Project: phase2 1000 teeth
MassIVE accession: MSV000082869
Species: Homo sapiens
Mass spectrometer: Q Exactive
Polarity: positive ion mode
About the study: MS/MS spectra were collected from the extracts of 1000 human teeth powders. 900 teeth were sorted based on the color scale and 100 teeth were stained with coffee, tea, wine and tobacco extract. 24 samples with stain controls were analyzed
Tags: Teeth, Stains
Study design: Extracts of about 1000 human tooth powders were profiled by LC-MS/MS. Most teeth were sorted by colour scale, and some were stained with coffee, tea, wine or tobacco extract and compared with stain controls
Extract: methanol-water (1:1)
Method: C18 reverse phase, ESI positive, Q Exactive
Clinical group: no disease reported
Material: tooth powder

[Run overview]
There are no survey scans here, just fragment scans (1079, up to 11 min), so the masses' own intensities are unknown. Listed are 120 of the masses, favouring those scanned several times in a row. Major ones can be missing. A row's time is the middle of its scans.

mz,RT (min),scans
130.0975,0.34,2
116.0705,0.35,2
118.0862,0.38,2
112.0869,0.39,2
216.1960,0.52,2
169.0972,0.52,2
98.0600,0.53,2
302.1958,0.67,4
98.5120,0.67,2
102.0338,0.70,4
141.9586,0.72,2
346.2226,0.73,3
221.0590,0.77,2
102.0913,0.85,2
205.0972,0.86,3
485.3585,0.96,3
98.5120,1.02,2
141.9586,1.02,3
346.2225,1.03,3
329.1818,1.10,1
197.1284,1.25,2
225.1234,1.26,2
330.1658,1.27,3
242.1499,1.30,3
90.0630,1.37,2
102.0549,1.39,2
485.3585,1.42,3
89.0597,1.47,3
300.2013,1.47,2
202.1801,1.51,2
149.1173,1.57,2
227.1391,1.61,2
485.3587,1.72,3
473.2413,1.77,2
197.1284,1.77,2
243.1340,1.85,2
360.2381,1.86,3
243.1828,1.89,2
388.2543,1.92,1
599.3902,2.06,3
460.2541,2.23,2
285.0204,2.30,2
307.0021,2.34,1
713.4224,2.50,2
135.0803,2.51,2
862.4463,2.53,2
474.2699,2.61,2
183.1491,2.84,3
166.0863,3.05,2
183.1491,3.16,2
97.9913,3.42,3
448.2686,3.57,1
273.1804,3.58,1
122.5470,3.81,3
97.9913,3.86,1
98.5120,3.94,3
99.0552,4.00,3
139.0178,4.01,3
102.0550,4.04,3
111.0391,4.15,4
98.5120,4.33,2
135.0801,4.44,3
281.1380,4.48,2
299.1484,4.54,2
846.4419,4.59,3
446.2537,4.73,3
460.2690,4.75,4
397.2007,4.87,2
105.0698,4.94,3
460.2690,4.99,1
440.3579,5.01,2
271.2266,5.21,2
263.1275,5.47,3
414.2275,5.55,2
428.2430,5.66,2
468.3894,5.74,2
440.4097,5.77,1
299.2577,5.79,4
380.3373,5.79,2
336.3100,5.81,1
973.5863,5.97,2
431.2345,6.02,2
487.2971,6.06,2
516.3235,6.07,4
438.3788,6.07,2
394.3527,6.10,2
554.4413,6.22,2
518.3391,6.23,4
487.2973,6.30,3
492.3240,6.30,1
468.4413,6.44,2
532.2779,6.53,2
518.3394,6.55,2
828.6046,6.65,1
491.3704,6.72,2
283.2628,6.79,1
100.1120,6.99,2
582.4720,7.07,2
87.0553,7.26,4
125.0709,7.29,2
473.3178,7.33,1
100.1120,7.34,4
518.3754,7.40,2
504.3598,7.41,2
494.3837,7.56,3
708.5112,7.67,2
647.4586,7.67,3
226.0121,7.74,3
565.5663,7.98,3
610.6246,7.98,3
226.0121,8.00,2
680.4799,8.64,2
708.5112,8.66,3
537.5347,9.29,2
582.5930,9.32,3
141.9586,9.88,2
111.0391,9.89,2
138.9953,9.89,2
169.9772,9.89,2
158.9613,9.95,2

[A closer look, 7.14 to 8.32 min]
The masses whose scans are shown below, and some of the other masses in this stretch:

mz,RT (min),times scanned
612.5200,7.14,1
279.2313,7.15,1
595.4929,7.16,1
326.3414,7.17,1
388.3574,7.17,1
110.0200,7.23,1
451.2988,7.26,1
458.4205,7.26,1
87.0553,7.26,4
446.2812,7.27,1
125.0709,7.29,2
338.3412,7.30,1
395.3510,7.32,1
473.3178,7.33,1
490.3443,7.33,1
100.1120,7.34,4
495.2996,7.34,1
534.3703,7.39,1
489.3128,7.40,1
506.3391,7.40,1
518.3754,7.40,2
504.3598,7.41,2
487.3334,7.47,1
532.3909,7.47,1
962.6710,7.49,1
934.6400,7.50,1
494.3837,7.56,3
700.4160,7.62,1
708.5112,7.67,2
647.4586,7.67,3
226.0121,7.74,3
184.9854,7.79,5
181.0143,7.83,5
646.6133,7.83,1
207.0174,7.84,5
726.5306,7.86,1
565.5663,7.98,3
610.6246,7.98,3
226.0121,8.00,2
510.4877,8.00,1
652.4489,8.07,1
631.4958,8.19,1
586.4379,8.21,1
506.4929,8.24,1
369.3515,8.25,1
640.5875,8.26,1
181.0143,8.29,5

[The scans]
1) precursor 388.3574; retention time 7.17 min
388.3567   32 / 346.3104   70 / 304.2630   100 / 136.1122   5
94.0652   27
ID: Tentatively N-[2,6-di(propan-2-yl)phenyl]tetradecanamide, CCCCCCCCCCCCCC(=O)Nc1c(C(C)C)cccc1C(C)C or a related isomer (C26H45NO, [M+H]+). Confidence 0.51.
Peak assignments: 388.3567: C26H46NO+ precursor; 346.3104: C23H40NO+; 304.2630: C20H34NO+; 136.1122: C9H14N+; 94.0652: C6H8N+

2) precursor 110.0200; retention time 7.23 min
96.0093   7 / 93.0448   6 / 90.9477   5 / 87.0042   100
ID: Reads as inorganic or metal-containing ion. Confidence 0.92.

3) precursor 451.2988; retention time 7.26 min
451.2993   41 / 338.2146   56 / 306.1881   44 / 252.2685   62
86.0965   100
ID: Tentative formulas, best first: C25H43N2O3S+, score 0.74. The first would be C25H42N2O3S as [M+H]+. If C25H43N2O3S+: fragments: 338.2146 C19H32NO2S+, 306.1881 C18H28NOS+, 252.2685 C17H34N+, 86.0965 C5H12N+. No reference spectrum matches.

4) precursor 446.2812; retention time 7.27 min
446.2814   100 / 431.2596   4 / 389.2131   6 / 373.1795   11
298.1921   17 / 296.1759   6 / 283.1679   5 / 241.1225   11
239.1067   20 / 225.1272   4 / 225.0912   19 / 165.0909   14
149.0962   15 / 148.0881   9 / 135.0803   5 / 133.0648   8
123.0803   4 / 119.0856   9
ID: Ion formula probably C27H41ClNO2+. A better scan would help confirm this. Confidence 0.83.
Structure candidates for C27H41ClNO2 [M]+, most likely first: 0.15 Strepthonium A, CC(C)(C)CC(C)(C)c1ccc(OCCOCC[N+](C)(C)Cc2ccccc2)c(Cl)c1; 0.85 something else
Peak assignments: 446.2814: C27H41ClNO2+ precursor; 431.2596: C26H38ClNO2+•; 389.2131: C23H32ClNO2+•; 298.1921: C20H26O2+•; 241.1225: C16H17O2+; 239.1067: C16H15O2+; 225.1272: C16H17O+; 225.0912: C15H13O2+; 165.0909: C10H13O2+; 149.0962: C10H13O+; 148.0881: C7H15ClN+; 135.0803: C9H11O+; 133.0648: C9H9O+; 123.0803: C8H11O+; 119.0856: C9H11+

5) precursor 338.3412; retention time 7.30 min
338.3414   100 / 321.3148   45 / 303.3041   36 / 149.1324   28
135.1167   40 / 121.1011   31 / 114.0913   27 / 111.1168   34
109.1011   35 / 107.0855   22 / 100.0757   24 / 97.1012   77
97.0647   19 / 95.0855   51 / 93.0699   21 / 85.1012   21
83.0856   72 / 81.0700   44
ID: Likely formula C22H43NO ([M+H]+, ion C22H44NO+). Confidence 0.98. Likely class: Fatty Acyls.
Peak assignments: 338.3414: C22H44NO+ precursor; 321.3148: C22H41O+; 303.3041: C22H39+; 149.1324: C11H17+; 135.1167: C10H15+; 121.1011: C9H13+; 114.0913: C6H12NO+; 111.1168: C8H15+; 109.1011: C8H13+; 107.0855: C8H11+; 100.0757: C5H10NO+; 97.1012: C7H13+; 97.0647: C6H9O+; 95.0855: C7H11+; 93.0699: C7H9+; 85.1012: C6H13+; 83.0856: C6H11+; 81.0700: C6H9+

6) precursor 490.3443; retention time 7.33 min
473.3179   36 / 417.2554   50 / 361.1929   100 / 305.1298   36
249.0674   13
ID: Ion formula probably C29H49NO3P+. Confidence 0.78. Likely class: Benzene and substituted derivatives.
Peak assignments: 473.3179: C29H46O3P+; 417.2554: C25H38O3P+; 361.1929: C21H30O3P+; 305.1298: C17H22O3P+; 249.0674: C13H14O3P+

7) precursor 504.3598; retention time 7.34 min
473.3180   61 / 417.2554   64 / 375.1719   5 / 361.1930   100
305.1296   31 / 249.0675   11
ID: Ion formula probably C30H51NO3P+. This ion alone may not settle the call. Confidence 0.58.
Peak assignments: 473.3180: C29H46O3P+; 417.2554: C25H38O3P+; 361.1930: C21H30O3P+; 305.1296: C17H22O3P+; 249.0675: C13H14O3P+

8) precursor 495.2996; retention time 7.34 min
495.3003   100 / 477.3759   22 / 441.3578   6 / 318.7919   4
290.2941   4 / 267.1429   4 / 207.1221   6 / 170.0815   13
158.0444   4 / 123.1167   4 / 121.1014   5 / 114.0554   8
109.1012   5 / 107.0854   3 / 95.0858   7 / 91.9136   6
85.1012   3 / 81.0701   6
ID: Ion formula probably C29H45NaO3P+. This ion alone may not settle the call.

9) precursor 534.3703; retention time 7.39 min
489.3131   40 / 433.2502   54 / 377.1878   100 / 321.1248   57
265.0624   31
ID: Neutral losses: C2H7N to 489.3131. Tentative formulas, best first: C31H53NO4P+, score 0.43. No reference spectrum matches.

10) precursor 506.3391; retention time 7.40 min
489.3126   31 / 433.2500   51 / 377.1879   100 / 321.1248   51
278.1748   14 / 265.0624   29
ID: Ion formula probably C29H49NO4P+. Confidence 0.76.
Peak assignments: 489.3126: C29H46O4P+; 433.2500: C25H38O4P+; 377.1879: C21H30O4P+; 321.1248: C17H22O4P+; 265.0624: C13H14O4P+

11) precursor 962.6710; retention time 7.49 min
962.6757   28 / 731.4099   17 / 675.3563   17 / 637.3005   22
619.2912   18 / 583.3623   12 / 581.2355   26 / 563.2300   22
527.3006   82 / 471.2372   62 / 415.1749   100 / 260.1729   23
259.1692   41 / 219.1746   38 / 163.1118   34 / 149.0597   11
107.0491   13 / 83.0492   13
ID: Small ions: 163.1118 C11H15O+, 107.0491 C7H7O+, 83.0492 C5H7O+. Formula: undetermined. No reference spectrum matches.

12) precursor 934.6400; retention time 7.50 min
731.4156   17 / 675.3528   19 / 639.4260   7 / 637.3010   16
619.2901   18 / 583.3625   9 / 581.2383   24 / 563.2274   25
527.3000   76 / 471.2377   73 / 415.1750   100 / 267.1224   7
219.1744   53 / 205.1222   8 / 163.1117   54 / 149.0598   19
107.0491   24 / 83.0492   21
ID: Likely CC(C)(C)c1cc(CCC(=O)OCC(CO)(COC(=O)CCc2cc(C(C)(C)C)c(O)c(C(C)(C)C)c2)COC(=O)CCc2cc(C(C)(C)C)c(O)c(C(C)(C)C)c2)cc(C(C)(C)C)c1O (C56H84O10, [M+NH4]+). Confidence 0.75.
Structure candidates for C56H84O10 [M+NH4]+, most likely first: 0.75 CC(C)(C)c1cc(CCC(=O)OCC(CO)(COC(=O)CCc2cc(C(C)(C)C)c(O)c(C(C)(C)C)c2)COC(=O)CCc2cc(C(C)(C)C)c(O)c(C(C)(C)C)c2)cc(C(C)(C)C)c1O; 0.25 something else
Peak assignments: 639.4260: C39H59O7+; 637.3010: C36H45O10+; 583.3625: C35H51O7+; 581.2383: C32H37O10+; 527.3000: C31H43O7+; 471.2377: C27H35O7+; 415.1750: C23H27O7+; 267.1224: C14H19O5+; 219.1744: C15H23O+ (piece *Cc1cc(C(C)(C)C)c(O)c(C(C)(C)C)c1); 205.1222: C13H17O2+; 163.1117: C11H15O+; 149.0598: C9H9O2+; 107.0491: C7H7O+ hydroxybenzyl; 83.0492: C5H7O+

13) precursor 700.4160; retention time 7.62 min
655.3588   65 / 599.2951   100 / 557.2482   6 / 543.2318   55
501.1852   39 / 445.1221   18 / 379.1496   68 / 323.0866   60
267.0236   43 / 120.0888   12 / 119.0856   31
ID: Neutral losses: C2H7N to 655.3588. Small ions: 119.0856 C9H11+. Tentative formulas, best first: C34H64NNaO10P+, score 0.26. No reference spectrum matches.

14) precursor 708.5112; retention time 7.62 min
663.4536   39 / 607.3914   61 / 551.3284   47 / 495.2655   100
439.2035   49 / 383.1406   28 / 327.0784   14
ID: Neutral losses: C2H7N to 663.4536. Tentative formulas, best first: C44H71NO4P+, score 0.23. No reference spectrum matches.

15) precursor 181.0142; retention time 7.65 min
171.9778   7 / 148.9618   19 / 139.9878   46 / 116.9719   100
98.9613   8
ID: Reads as inorganic or metal-containing ion. Confidence 0.80.

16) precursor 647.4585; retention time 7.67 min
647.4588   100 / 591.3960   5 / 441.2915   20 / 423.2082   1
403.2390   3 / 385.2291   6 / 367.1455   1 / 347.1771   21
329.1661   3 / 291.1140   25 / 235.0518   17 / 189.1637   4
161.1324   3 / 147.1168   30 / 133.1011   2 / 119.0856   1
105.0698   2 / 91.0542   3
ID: [M+H]+ of C42H63O3P; best candidate, uncertain: Irgafos 168, CC(C)(C)c1ccc(OP(Oc2ccc(C(C)(C)C)cc2C(C)(C)C)Oc2ccc(C(C)(C)C)cc2C(C)(C)C)c(C(C)(C)C)c1. Confidence 0.62. Likely class: Benzene and substituted derivatives.
Structure candidates for C42H63O3P [M+H]+, most likely first: 0.62 Irgafos 168, CC(C)(C)c1ccc(OP(Oc2ccc(C(C)(C)C)cc2C(C)(C)C)Oc2ccc(C(C)(C)C)cc2C(C)(C)C)c(C(C)(C)C)c1; 0.04 tris(3,5-ditert-butylphenyl) phosphite, CC(C)(C)c1cc(OP(Oc2cc(C(C)(C)C)cc(C(C)(C)C)c2)Oc2cc(C(C)(C)C)cc(C(C)(C)C)c2)cc(C(C)(C)C)c1; 0.34 something else
Peak assignments: 647.4588: C42H64O3P+ precursor; 591.3960: C38H56O3P+; 423.2082: C26H32O3P+; 403.2390: C24H36O3P+; 367.1455: C22H24O3P+; 347.1771: C20H28O3P+; 291.1140: C16H20O3P+; 235.0518: C12H12O3P+; 189.1637: C14H21+; 161.1324: C12H17+; 147.1168: C11H15+; 133.1011: C10H13+; 119.0856: C9H11+; 105.0698: C8H9+; 91.0542: C7H7+

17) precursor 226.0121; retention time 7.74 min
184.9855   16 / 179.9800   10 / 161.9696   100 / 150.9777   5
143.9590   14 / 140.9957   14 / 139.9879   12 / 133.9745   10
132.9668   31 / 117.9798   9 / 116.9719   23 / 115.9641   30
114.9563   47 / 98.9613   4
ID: Reads as inorganic or metal-containing ion. Confidence 0.80.

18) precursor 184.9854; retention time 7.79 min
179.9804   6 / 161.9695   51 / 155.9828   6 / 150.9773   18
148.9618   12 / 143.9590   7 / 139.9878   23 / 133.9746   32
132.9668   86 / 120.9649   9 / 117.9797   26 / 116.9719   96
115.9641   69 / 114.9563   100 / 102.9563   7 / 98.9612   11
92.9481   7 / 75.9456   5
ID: Reads as inorganic or metal-containing ion. Confidence 0.80.

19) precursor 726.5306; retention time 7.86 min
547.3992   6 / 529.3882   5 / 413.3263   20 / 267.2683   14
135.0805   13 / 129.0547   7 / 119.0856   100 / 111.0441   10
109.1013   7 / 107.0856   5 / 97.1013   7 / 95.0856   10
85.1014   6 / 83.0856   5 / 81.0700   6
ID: Tentative formulas, best first: C44H72NO7+, score 0.82. The first would be C44H71NO7 as [M+H]+. If C44H72NO7+: fragments: 547.3992 C33H55O6+, 529.3882 C33H53O5+, 413.3263 C24H45O5+, 267.2683 C18H35O+, 135.0805 C9H11O+, 129.0547 C6H9O3+, 119.0856 C9H11+, 111.0441 C6H7O2+, 109.1013 C8H13+, 107.0856 C8H11+, 97.1013 C7H13+, 95.0856 C7H11+, 85.1014 C6H13+, 83.0856 C6H11+, 81.0700 C6H9+. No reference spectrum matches.

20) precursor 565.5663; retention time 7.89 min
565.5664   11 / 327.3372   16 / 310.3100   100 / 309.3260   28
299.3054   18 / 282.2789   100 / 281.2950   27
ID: Likely N-[2-(hexadecanoylamino)ethyl]octadecanamide, CCCCCCCCCCCCCCCCCC(=O)NCCNC(=O)CCCCCCCCCCCCCCC or a close isomer (C36H72N2O2, [M+H]+). Confidence 0.73. Likely class: Fatty Acyls.
Peak assignments: 565.5664: C36H73N2O2+ precursor; 327.3372: C20H43N2O+; 310.3100: C20H40NO+; 309.3260: C20H41N2+; 299.3054: C18H39N2O+; 282.2789: C18H36NO+; 281.2950: C18H37N2+

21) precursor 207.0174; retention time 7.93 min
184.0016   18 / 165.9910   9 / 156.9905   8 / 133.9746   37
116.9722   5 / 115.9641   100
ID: Reads as inorganic or metal-containing ion. A better scan would help confirm this. Confidence 0.78.

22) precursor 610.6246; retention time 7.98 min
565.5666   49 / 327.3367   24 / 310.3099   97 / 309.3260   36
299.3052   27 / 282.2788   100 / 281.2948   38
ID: Ion formula probably C38H80N3O2+. This ion alone may not settle the call. Confidence 0.54.
Peak assignments: 565.5666: C36H73N2O2+; 327.3367: C20H43N2O+; 310.3099: C20H40NO+; 309.3260: C20H41N2+; 299.3052: C18H39N2O+; 282.2788: C18H36NO+; 281.2948: C18H37N2+

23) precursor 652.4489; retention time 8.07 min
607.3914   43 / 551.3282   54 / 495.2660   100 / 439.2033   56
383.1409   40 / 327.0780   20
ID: Neutral losses: C2H7N to 607.3914. Tentative formulas, best first: C40H63NO4P+, score 0.25. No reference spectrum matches.

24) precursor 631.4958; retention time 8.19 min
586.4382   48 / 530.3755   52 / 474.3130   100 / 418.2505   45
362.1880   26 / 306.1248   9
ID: Neutral losses: C2H7N to 586.4382. Tentative formulas, best first: C38H68N2O3P+, score 0.15. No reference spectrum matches.

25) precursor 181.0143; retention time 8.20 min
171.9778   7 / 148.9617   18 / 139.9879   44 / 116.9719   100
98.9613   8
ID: Reads as inorganic or metal-containing ion. Confidence 0.80.

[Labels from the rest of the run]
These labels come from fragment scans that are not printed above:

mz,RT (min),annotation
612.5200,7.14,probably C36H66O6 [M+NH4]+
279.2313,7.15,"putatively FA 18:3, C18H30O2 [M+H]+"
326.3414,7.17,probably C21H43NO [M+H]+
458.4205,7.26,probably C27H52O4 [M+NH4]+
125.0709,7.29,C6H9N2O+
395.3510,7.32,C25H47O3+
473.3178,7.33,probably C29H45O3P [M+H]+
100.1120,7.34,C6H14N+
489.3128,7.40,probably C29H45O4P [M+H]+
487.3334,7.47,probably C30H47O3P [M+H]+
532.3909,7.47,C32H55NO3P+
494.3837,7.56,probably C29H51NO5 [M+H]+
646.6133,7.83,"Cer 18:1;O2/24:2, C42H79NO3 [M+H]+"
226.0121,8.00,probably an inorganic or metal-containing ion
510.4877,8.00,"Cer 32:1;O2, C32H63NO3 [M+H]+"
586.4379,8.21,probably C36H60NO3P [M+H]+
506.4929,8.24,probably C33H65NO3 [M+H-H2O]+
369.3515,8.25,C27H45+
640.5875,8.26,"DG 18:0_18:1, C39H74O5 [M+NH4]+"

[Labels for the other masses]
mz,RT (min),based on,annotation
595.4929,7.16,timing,probably [M+H]+ of the molecule that gives 612.5200 (C36H66O6)
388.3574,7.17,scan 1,"tentatively N-[2,6-di(propan-2-yl)phenyl]tetradecanamide or an isomer, C26H45NO [M+H]+"
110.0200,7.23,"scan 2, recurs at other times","probably an inorganic or metal-containing ion (perhaps background, or a peak's tail)"
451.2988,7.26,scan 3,unknown
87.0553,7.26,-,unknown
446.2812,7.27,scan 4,tentatively C27H41ClNO2+
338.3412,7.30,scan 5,probably C22H43NO [M+H]+
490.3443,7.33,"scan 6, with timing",probably [M+NH4]+ of the molecule that gives 473.3178 (C29H45O3P)
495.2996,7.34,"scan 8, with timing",probably [M+Na]+ of the molecule that gives 473.3178 (C29H45O3P)
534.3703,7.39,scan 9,unknown
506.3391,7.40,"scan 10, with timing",probably [M+NH4]+ of the molecule that gives 489.3128 (C29H45O4P)
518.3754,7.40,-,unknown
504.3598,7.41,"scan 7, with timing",probably [M+NH4]+ of the molecule that gives 487.3334 (C30H47O3P)
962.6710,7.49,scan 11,unknown
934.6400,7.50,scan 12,"likely CC(C)(C)c1cc(CCC(=O)OCC(CO)(COC(=O)CCc2cc(C(C)(C)C)c(O)c(C(C)(C)C)c2)COC(=O)CCc2cc(C(C)(C)C)c(O)c(C(C)(C)C)c2)cc(C(C)(C)C)c1O, C56H84O10 [M+NH4]+, usually a lab contaminant"
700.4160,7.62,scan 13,unknown
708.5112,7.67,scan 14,unknown
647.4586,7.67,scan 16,"tentatively Irgafos 168, C42H63O3P [M+H]+, usually a lab contaminant"
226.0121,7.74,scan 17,probably an inorganic or metal-containing ion
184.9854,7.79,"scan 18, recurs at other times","probably an inorganic or metal-containing ion (perhaps background, or a peak's tail)"
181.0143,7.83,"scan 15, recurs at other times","probably an inorganic or metal-containing ion (perhaps background, or a peak's tail)"
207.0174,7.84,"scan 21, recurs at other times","probably an inorganic or metal-containing ion (perhaps background, or a peak's tail)"
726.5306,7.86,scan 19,unknown
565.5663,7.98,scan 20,"likely N-[2-(hexadecanoylamino)ethyl]octadecanamide or an isomer, C36H72N2O2 [M+H]+, usually a lab contaminant"
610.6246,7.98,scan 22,tentatively C38H80N3O2+
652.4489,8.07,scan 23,unknown
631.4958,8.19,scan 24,unknown
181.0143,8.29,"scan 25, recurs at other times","probably an inorganic or metal-containing ion (perhaps background, or a peak's tail)"

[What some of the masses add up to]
- At 7.14 min, 2 masses probably come from one molecule, C36H66O6: 612.5200 [M+NH4]+ and 595.4929 [M+H]+.
- At 7.33 min, 3 masses probably come from one molecule, C29H45O3P: 473.3178 [M+H]+, 495.2996 [M+Na]+ and 490.3443 [M+NH4]+.
- At 7.40 min, 2 masses probably come from one molecule, C29H45O4P: 489.3128 [M+H]+ and 506.3391 [M+NH4]+.
- At 7.47 min, 2 masses probably come from one molecule, C30H47O3P: 487.3334 [M+H]+ and 504.3598 [M+NH4]+.